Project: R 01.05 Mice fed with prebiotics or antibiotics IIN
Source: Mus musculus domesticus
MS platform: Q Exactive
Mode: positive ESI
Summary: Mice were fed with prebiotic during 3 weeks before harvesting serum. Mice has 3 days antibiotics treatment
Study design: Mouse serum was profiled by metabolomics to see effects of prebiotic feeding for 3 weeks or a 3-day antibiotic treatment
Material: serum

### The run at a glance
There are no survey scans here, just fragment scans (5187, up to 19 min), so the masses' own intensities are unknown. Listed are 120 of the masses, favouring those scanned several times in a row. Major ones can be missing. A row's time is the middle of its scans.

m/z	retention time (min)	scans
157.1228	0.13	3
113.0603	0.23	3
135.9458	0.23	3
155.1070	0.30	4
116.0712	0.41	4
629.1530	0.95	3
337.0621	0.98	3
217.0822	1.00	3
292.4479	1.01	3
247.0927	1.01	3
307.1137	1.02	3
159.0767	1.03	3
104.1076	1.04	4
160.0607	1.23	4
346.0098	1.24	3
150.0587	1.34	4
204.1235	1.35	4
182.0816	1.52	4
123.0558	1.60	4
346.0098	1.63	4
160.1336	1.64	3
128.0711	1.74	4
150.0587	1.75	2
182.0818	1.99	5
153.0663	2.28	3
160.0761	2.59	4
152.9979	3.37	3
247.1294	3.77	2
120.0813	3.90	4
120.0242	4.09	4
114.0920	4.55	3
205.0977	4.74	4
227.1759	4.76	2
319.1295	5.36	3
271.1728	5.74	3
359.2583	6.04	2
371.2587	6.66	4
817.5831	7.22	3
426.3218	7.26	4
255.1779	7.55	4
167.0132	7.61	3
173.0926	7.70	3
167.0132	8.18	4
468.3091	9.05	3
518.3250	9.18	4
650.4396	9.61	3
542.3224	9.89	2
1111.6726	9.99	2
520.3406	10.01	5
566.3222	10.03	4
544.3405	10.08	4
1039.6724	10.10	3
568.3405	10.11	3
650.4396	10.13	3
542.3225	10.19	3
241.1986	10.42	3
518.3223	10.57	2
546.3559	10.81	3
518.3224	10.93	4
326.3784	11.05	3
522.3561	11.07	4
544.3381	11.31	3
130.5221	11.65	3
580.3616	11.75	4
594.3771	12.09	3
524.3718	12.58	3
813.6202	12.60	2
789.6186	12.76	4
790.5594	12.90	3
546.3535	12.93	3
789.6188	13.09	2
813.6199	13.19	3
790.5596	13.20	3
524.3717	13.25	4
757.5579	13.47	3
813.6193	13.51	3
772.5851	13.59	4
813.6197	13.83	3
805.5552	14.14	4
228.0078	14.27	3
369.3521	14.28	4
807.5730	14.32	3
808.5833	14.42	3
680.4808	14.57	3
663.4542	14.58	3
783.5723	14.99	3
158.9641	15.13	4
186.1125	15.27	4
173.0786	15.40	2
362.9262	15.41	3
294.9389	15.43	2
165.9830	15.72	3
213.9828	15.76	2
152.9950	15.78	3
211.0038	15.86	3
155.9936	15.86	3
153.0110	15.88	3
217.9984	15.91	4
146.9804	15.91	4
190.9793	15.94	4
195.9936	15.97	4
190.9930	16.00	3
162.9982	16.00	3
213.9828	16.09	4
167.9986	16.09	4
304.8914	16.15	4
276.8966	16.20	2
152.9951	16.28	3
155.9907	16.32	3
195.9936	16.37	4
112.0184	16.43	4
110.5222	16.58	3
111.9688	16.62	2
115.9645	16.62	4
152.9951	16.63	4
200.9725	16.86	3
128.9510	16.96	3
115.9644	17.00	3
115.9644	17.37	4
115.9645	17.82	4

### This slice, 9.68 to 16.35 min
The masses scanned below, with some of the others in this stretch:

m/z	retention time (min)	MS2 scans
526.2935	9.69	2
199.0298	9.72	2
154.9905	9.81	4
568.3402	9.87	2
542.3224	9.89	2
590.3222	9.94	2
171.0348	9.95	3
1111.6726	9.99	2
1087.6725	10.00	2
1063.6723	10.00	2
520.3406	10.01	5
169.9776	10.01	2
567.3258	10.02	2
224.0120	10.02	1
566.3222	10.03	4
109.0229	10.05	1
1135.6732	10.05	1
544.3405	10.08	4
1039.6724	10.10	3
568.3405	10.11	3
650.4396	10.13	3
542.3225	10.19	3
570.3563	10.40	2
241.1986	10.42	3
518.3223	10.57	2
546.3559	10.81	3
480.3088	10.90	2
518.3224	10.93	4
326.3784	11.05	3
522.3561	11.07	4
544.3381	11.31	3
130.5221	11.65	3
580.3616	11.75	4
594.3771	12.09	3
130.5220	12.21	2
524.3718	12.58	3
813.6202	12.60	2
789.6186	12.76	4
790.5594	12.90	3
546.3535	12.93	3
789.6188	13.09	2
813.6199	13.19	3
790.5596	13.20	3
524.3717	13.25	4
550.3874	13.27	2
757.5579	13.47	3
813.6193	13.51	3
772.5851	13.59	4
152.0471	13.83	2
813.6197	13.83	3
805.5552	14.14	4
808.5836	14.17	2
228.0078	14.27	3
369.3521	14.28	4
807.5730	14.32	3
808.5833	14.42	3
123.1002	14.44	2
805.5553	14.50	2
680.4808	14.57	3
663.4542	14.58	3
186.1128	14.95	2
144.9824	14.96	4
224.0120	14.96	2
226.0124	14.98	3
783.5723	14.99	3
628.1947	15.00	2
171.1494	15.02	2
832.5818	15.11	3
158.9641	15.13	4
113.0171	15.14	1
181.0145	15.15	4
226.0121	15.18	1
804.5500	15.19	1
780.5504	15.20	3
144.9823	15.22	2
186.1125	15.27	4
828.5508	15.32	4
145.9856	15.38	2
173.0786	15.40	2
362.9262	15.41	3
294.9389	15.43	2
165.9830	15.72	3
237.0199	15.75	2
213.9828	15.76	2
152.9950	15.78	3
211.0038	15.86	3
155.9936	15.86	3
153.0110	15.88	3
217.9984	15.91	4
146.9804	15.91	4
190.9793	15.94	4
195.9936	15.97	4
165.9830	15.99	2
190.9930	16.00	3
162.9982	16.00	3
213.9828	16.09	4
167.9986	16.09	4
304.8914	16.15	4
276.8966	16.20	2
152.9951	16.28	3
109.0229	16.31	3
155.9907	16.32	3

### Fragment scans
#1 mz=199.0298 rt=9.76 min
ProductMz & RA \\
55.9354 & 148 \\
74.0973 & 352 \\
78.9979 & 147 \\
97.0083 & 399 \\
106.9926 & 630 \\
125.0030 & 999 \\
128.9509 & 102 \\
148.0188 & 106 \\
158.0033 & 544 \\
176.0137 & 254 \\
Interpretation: Unassigned.

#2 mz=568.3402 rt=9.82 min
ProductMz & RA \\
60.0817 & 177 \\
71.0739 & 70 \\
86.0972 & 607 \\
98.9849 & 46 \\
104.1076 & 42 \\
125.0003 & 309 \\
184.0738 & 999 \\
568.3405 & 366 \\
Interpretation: [M+H]+ of LPC 22:6, C30H50NO7P (rule-based lipid annotation).
Peak assignments: 60.0817 = C3H10N+; 86.0972 = C5H12N+; 98.9849 = H4O4P+; 104.1076 = C5H14NO+; 125.0003 = C2H6O4P+; 184.0738 = C5H15NO4P+; 568.3405 = C30H51NO7P+ (precursor)

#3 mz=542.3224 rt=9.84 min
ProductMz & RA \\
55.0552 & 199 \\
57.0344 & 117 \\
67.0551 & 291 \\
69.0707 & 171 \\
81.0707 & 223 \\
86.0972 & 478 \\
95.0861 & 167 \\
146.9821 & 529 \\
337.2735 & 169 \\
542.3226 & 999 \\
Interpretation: Likely the lipid LPC 18:2 (C26H50NO7P, [M+Na]+). Estimated probability 0.83.
Peak assignments: 55.0552 = C4H7+; 57.0344 = C3H5O+; 67.0551 = C5H7+; 69.0707 = C5H9+; 81.0707 = C6H9+; 86.0972 = C5H12N+; 95.0861 = C7H11+; 146.9821 = C2H5NaO4P+; 337.2735 = C19H38NaO3+; 542.3226 = C26H50NNaO7P+ (precursor)

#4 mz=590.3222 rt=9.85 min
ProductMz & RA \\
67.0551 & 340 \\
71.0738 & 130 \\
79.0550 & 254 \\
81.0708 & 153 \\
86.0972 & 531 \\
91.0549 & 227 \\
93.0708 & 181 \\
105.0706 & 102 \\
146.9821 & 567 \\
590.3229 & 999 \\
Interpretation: Elutes with scan 2, and together they fit one molecule, C30H50NO7P, as [M+H]+ there and [M+Na]+ here. Tentatively the lipid LPC 22:6 (C30H50NO7P, [M+Na]+). Estimated probability 0.56.
Peak assignments: 67.0551 = C5H7+; 79.0550 = C6H7+; 81.0708 = C6H9+; 86.0972 = C5H12N+; 91.0549 = C7H7+; 93.0708 = C7H9+; 105.0706 = C8H9+; 146.9821 = C2H5NaO4P+; 590.3229 = C30H50NNaO7P+ (precursor)

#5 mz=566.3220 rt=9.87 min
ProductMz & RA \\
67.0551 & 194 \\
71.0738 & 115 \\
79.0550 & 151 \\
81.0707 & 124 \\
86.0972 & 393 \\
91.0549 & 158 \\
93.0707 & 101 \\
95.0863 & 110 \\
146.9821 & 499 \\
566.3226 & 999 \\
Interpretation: Tentatively the lipid LPC 20:4 (C28H50NO7P, [M+Na]+). Estimated probability 0.69.
Peak assignments: 67.0551 = C5H7+; 79.0550 = C6H7+; 81.0707 = C6H9+; 86.0972 = C5H12N+; 91.0549 = C7H7+; 93.0707 = C7H9+; 95.0863 = C7H11+; 146.9821 = C2H5NaO4P+; 566.3226 = C28H50NNaO7P+ (precursor)

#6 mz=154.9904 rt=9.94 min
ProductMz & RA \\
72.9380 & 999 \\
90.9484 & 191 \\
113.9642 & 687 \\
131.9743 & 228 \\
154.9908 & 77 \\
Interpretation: Likely inorganic or metal-containing ion. Estimated probability 0.80.

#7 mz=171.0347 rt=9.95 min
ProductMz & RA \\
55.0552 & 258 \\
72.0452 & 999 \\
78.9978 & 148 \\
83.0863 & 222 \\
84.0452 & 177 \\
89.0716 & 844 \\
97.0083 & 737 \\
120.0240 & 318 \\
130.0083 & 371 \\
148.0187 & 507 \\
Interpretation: Small ions: 84.0452 C4H6NO+, 55.0552 C4H7+.

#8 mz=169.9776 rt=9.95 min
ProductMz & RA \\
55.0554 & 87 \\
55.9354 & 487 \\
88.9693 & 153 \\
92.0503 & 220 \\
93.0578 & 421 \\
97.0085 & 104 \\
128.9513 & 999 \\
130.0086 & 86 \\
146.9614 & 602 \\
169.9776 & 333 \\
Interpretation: Likely inorganic or metal-containing ion. Estimated probability 0.80.

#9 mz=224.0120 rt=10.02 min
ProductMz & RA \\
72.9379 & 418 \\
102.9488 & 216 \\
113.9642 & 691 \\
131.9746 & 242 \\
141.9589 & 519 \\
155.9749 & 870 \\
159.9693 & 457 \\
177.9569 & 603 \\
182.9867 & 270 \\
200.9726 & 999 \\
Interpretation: Likely inorganic or metal-containing ion. Estimated probability 0.80.

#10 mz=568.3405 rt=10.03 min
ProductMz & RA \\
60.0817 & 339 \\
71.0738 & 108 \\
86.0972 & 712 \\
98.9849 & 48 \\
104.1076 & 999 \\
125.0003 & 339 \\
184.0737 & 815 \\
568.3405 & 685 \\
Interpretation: Lipid: LPC 22:6 (C30H50NO7P, [M+H]+).
Peak assignments: 60.0817 = C3H10N+; 86.0972 = C5H12N+; 98.9849 = H4O4P+; 104.1076 = C5H14NO+; 125.0003 = C2H6O4P+; 184.0737 = C5H15NO4P+; 568.3405 = C30H51NO7P+ (precursor)

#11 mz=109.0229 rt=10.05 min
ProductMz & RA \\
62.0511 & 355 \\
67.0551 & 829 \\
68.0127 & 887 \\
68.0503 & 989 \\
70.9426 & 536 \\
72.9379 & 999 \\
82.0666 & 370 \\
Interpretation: Likely inorganic or metal-containing ion. A better scan would help confirm this. Estimated probability 0.78.

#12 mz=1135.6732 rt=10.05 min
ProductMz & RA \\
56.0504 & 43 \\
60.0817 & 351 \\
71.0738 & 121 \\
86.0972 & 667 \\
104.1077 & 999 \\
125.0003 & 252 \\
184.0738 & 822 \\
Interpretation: Comes out with scan 10, and together they fit one molecule, C30H50NO7P, as [M+H]+ there and [2M+H]+ here. The ion is then C60H101N2O14P2+.
Peak assignments: 56.0504 = C3H6N+; 60.0817 = C3H10N+; 86.0972 = C5H12N+; 104.1077 = C5H14NO+; 125.0003 = C2H6O4P+; 184.0738 = C5H15NO4P+

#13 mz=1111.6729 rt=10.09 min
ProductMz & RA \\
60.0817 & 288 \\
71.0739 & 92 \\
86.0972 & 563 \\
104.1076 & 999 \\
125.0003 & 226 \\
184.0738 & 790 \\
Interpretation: Small ions: 104.1076 C5H14NO+, 86.0972 C5H12N+, 60.0817 C3H10N+.

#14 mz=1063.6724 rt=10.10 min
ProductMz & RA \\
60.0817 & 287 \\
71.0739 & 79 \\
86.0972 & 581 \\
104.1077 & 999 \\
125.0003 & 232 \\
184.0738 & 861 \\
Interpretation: Small ions: 104.1077 C5H14NO+, 86.0972 C5H12N+, 60.0817 C3H10N+.

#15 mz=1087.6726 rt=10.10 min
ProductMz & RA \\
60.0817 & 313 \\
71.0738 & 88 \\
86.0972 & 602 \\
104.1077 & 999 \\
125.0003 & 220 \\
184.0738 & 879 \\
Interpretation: This mass peaks at the same time as that of scan 5, and the two masses fit one molecule, C28H50NO7P, as [M+Na]+ there and [2M+H]+ here. Likely the lipid LPC 20:4 (C28H50NO7P, [2M+H]+). Another ion of the same compound would help confirm this. Estimated probability 0.77.
Peak assignments: 60.0817 = C3H10N+; 86.0972 = C5H12N+; 104.1077 = C5H14NO+; 125.0003 = C2H6O4P+; 184.0738 = C5H15NO4P+

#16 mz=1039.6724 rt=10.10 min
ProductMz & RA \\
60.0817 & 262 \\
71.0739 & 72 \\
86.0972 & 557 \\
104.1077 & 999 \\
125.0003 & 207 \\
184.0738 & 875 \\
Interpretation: Best ion formula, uncertain: C52H101N2O14P2+. Estimated probability 0.80. Likely class: Glycerophospholipids.
Peak assignments: 60.0817 = C3H10N+; 86.0972 = C5H12N+; 104.1077 = C5H14NO+; 125.0003 = C2H6O4P+; 184.0738 = C5H15NO4P+

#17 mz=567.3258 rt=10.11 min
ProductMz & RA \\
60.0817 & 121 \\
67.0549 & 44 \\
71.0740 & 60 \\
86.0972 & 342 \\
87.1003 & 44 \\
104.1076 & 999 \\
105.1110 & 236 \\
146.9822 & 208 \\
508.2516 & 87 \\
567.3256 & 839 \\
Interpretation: Tentatively the lipid LPC 20:4 (C28H50NO7P, [M+Na]+). What was isolated is the M+1 isotope of that ion. Estimated probability 0.55.

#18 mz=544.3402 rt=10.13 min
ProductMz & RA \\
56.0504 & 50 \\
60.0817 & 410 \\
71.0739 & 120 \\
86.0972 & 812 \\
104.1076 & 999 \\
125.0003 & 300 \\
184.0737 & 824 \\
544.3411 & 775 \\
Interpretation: This mass peaks at the same time as that of scan 5, and together they fit one molecule, C28H50NO7P, as [M+Na]+ there and [M+H]+ here. lysophosphatidylcholine; LPC 20:4; C28H50NO7P; [M+H]+.
Peak assignments: 56.0504 = C3H6N+; 60.0817 = C3H10N+; 86.0972 = C5H12N+; 104.1076 = C5H14NO+; 125.0003 = C2H6O4P+; 184.0737 = C5H15NO4P+; 544.3411 = C28H51NO7P+ (precursor)

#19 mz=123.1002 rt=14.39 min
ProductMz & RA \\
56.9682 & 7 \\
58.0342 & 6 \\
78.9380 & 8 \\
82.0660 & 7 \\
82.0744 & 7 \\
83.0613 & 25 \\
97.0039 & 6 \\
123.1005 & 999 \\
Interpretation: Unassigned.

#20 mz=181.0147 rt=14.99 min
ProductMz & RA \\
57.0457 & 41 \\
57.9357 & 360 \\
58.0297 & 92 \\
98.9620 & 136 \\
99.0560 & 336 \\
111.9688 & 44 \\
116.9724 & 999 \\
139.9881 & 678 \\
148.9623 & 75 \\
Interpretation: Likely inorganic or metal-containing ion. Estimated probability 0.80.

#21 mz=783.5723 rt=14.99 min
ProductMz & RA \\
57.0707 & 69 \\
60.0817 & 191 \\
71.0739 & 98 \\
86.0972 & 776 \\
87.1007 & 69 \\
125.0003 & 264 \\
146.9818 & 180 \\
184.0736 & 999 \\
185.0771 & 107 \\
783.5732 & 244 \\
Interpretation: Best ion formula, uncertain: C42H82NNaO8P+. Estimated probability 0.89. Likely class: Glycerophospholipids. What was isolated is the M+1 isotope of that ion.

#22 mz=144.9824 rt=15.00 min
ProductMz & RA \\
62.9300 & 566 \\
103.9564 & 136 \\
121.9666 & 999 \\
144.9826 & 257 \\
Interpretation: Likely inorganic or metal-containing ion. Estimated probability 0.80.

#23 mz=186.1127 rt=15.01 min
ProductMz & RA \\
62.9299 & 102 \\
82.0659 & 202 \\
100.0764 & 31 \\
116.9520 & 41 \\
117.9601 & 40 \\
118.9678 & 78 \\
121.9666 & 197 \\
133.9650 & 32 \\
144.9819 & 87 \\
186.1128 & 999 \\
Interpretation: Likely inorganic or metal-containing ion. A better scan would help confirm this. Estimated probability 0.78.

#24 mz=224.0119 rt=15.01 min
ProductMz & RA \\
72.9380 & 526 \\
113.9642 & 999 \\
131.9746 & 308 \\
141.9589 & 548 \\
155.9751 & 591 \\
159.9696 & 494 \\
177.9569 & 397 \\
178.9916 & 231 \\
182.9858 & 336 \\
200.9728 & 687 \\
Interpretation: Likely inorganic or metal-containing ion. Estimated probability 0.80.

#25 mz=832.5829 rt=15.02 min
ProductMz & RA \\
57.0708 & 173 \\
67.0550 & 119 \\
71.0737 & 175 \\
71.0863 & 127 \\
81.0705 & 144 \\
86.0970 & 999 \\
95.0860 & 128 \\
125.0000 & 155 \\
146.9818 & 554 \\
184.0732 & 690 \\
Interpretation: Tentatively the lipid PC 38:4 (C46H84NO8P, [M+Na]+). Estimated probability 0.69.
Peak assignments: 57.0708 = C4H9+; 67.0550 = C5H7+; 71.0863 = C5H11+; 81.0705 = C6H9+; 86.0970 = C5H12N+; 95.0860 = C7H11+; 146.9818 = C2H5NaO4P+

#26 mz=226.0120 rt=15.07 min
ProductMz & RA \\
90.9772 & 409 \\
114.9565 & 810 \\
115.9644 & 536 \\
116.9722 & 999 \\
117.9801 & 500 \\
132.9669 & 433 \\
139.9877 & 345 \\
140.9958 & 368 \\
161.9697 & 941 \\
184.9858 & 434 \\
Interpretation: Likely inorganic or metal-containing ion. Estimated probability 0.80.

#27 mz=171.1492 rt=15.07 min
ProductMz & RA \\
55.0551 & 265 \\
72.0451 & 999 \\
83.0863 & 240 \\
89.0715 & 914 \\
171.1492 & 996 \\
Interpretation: Likely formula C9H18N2O ([M+H]+, ion C9H19N2O+). Estimated probability 0.90.
Peak assignments: 55.0551 = C4H7+ loss of C5H12N2O; 72.0451 = C3H6NO+ loss of C6H13N; 83.0863 = C6H11+ loss of C3H8N2O; 89.0715 = C3H9N2O+ loss of C6H10; 171.1492 = C9H19N2O+ (precursor)
Chance of each structure for C9H18N2O [M+H]+: 28% 3-Cyclohexyl-1,1-dimethylurea, CN(C)C(=O)NC1CCCCC1; 72% none of these

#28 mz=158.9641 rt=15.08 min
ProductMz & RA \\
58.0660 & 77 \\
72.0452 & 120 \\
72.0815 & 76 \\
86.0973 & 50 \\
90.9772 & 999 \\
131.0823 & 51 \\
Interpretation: No confident match or formula.

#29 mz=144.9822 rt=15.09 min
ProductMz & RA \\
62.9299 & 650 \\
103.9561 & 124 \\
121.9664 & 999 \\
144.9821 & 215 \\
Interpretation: Likely inorganic or metal-containing ion. Estimated probability 0.80.

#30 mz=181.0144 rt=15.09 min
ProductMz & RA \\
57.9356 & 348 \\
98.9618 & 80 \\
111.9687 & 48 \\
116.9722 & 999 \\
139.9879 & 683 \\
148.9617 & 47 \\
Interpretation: Likely inorganic or metal-containing ion. Estimated probability 0.80.

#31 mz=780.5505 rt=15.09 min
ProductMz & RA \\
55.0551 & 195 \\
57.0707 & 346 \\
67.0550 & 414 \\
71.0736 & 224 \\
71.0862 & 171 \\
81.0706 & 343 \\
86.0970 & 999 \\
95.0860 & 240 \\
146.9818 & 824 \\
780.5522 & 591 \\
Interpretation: Likely formula C42H80NO8P ([M+Na]+, ion C42H80NNaO8P+). Estimated probability 0.88. Likely class: Glycerophospholipids.
Peak assignments: 55.0551 = C4H7+; 57.0707 = C4H9+; 67.0550 = C5H7+; 71.0862 = C5H11+; 81.0706 = C6H9+; 86.0970 = C5H12N+; 95.0860 = C7H11+; 146.9818 = C2H5NaO4P+; 780.5522 = C42H80NNaO8P+ (precursor)

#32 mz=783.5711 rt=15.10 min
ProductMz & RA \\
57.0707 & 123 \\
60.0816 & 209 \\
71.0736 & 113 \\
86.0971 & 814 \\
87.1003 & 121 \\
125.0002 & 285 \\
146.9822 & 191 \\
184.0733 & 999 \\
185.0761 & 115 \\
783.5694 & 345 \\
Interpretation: Best ion formula, uncertain: C42H82NNaO8P+. Estimated probability 0.83. Likely class: Glycerophospholipids. What was isolated is the M+1 isotope of that ion.

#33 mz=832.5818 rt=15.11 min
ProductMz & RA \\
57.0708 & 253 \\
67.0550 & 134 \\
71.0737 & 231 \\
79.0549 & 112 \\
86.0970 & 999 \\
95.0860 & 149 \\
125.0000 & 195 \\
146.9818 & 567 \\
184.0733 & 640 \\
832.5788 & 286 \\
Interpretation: Tentatively the lipid PC 38:4 (C46H84NO8P, [M+Na]+). Estimated probability 0.68.
Peak assignments: 57.0708 = C4H9+; 67.0550 = C5H7+; 79.0549 = C6H7+; 86.0970 = C5H12N+; 95.0860 = C7H11+; 146.9818 = C2H5NaO4P+; 832.5788 = C46H84NNaO8P+ (precursor)

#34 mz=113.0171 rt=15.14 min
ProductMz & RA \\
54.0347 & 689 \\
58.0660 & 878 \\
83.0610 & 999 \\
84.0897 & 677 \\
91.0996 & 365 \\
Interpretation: Best ion formula, uncertain: C4H5N2S+.

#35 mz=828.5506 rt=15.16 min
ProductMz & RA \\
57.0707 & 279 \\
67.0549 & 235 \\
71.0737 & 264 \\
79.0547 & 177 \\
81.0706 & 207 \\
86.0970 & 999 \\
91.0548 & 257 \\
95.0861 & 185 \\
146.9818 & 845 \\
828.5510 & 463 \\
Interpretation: Likely the lipid PC 38:6 (C46H80NO8P, [M+Na]+). Estimated probability 0.83.
Peak assignments: 57.0707 = C4H9+; 67.0549 = C5H7+; 79.0547 = C6H7+; 81.0706 = C6H9+; 86.0970 = C5H12N+; 91.0548 = C7H7+; 95.0861 = C7H11+; 146.9818 = C2H5NaO4P+; 828.5510 = C46H80NNaO8P+ (precursor)

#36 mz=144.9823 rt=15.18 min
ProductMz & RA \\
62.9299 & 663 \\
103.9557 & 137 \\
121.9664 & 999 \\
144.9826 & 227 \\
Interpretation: Likely inorganic or metal-containing ion. Estimated probability 0.80.

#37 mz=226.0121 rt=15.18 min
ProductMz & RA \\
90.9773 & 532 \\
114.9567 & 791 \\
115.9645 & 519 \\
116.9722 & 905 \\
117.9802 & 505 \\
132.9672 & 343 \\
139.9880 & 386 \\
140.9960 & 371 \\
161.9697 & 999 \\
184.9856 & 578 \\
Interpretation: Likely inorganic or metal-containing ion. Estimated probability 0.80.

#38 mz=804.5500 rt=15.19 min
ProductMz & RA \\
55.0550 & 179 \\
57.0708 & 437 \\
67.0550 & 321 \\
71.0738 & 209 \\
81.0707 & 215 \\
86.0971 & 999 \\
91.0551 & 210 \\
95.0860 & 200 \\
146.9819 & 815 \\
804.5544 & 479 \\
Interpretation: Likely formula C44H80NO8P ([M+Na]+, ion C44H80NNaO8P+). Estimated probability 0.90. Likely class: Glycerophospholipids.
Peak assignments: 55.0550 = C4H7+; 57.0708 = C4H9+; 67.0550 = C5H7+; 81.0707 = C6H9+; 86.0971 = C5H12N+; 91.0551 = C7H7+; 95.0860 = C7H11+; 146.9819 = C2H5NaO4P+; 804.5544 = C44H80NNaO8P+ (precursor)

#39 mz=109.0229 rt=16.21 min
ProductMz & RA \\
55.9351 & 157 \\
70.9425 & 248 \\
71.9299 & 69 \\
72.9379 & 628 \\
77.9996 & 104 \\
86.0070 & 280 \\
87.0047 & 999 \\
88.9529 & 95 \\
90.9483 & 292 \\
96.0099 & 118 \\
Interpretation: Likely inorganic or metal-containing ion. A better scan would help confirm this. Estimated probability 0.74.

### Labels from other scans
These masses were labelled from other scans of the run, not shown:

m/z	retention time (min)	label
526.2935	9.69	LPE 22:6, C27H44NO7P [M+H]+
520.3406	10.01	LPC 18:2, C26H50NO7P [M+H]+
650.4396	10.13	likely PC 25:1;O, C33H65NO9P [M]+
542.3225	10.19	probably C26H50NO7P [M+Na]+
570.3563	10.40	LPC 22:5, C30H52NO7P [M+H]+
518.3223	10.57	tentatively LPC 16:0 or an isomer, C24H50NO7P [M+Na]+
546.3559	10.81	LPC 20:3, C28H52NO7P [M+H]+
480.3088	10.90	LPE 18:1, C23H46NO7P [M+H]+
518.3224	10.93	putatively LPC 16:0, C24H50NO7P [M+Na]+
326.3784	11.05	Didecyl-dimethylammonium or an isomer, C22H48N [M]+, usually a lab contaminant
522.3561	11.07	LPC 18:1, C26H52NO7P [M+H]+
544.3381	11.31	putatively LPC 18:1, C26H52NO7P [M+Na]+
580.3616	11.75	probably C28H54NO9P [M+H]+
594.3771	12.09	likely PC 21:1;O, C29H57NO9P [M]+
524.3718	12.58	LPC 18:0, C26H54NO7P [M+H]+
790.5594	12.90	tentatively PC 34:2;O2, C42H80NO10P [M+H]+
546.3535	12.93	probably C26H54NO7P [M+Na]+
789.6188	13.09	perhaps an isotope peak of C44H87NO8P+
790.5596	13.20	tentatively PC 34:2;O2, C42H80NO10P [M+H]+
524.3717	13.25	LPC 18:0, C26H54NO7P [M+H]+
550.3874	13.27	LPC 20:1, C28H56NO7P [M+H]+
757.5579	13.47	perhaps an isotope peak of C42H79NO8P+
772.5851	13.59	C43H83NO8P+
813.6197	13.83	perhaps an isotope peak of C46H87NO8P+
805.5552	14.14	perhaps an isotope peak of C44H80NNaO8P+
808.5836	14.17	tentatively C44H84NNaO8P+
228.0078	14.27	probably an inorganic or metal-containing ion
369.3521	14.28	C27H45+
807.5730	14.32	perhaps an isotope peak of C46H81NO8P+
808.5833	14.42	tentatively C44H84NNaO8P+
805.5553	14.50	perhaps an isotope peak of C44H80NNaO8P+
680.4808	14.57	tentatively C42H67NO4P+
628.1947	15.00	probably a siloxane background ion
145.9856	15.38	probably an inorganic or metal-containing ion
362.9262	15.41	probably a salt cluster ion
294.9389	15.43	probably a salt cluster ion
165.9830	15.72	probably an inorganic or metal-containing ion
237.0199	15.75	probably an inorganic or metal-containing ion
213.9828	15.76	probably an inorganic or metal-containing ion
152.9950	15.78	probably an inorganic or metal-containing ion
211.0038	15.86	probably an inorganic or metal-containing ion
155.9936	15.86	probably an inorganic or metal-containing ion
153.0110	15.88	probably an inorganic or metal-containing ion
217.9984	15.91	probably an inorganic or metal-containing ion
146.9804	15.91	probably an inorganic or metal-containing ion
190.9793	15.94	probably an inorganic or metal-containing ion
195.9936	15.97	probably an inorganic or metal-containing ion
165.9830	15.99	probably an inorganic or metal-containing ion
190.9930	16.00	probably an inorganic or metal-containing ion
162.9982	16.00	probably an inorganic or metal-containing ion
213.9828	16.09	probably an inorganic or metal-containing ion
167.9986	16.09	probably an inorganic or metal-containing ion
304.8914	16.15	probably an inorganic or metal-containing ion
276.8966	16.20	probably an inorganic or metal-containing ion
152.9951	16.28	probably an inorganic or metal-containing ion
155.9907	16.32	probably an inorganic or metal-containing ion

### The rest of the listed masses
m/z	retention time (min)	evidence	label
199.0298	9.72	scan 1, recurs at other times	unassigned (perhaps background, or a peak's tail)
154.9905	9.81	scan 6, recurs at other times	probably an inorganic or metal-containing ion (perhaps background, or a peak's tail)
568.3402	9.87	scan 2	LPC 22:6, C30H50NO7P [M+H]+
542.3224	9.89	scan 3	likely LPC 18:2, C26H50NO7P [M+Na]+
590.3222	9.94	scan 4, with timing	probably [M+Na]+ of the molecule that gives 568.3402 (LPC 22:6)
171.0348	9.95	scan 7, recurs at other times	unassigned (perhaps background, or a peak's tail)
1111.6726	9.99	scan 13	unassigned
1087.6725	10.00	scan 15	likely LPC 20:4, C28H50NO7P [2M+H]+
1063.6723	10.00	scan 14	unassigned
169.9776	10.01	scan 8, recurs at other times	probably an inorganic or metal-containing ion (perhaps background, or a peak's tail)
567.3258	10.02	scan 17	perhaps an isotope peak of C28H50NNaO7P+
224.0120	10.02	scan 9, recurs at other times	probably an inorganic or metal-containing ion (perhaps background, or a peak's tail)
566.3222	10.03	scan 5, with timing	probably [M+Na]+ of the molecule that gives 544.3405 (LPC 20:4)
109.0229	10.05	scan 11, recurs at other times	probably an inorganic or metal-containing ion (perhaps background, or a peak's tail)
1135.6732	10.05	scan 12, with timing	probably [2M+H]+ of the molecule that gives 568.3405 (LPC 22:6)
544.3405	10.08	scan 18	LPC 20:4, C28H50NO7P [M+H]+
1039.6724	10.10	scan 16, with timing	probably [2M+H]+ of the molecule that gives 542.3225 (C26H50NO7P)
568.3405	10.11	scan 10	LPC 22:6, C30H50NO7P [M+H]+
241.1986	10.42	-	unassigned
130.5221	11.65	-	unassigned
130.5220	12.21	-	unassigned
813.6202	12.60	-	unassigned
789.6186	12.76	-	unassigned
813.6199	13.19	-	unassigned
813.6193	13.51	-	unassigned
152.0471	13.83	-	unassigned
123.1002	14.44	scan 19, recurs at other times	unassigned (perhaps background, or a peak's tail)
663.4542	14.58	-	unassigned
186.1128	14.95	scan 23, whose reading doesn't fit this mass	unassigned
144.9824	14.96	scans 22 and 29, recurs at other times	probably an inorganic or metal-containing ion (perhaps background, or a peak's tail)
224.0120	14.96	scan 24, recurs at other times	probably an inorganic or metal-containing ion (perhaps background, or a peak's tail)
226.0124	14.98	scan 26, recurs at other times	probably an inorganic or metal-containing ion (perhaps background, or a peak's tail)
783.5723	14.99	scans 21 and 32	perhaps an isotope peak of C42H82NNaO8P+
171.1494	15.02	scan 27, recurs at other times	probably C9H18N2O [M+H]+ (perhaps background, or a peak's tail)
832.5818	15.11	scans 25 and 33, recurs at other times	tentatively PC 38:4, C46H84NO8P [M+Na]+ (perhaps background, or a peak's tail)
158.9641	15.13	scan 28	unassigned
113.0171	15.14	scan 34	tentatively C4H5N2S+
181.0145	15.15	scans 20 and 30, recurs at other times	probably an inorganic or metal-containing ion (perhaps background, or a peak's tail)
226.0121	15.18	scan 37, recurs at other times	probably an inorganic or metal-containing ion (perhaps background, or a peak's tail)
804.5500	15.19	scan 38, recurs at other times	probably C44H80NO8P [M+Na]+ (perhaps background, or a peak's tail)
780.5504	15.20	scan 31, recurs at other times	probably C42H80NO8P [M+Na]+ (perhaps background, or a peak's tail)
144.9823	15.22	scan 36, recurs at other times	probably an inorganic or metal-containing ion (perhaps background, or a peak's tail)
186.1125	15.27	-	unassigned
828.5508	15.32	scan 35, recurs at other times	likely PC 38:6, C46H80NO8P [M+Na]+ (perhaps background, or a peak's tail)
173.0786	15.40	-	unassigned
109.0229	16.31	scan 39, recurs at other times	probably an inorganic or metal-containing ion (perhaps background, or a peak's tail)

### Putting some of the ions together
- At 9.87 min, 2 masses probably come from one molecule, LPC 22:6 (C30H50NO7P): 568.3402 [M+H]+ and 590.3222 [M+Na]+.
- At 10.08 min, 2 masses probably come from one molecule, LPC 20:4 (C28H50NO7P): 544.3405 [M+H]+ and 566.3222 [M+Na]+.
- At 10.11 min, 2 masses probably come from one molecule, LPC 22:6 (C30H50NO7P): 568.3405 [M+H]+ and 1135.6732 [2M+H]+.
- At 10.19 min, 2 masses probably come from one molecule, C26H50NO7P: 542.3225 [M+Na]+ and 1039.6724 [2M+H]+.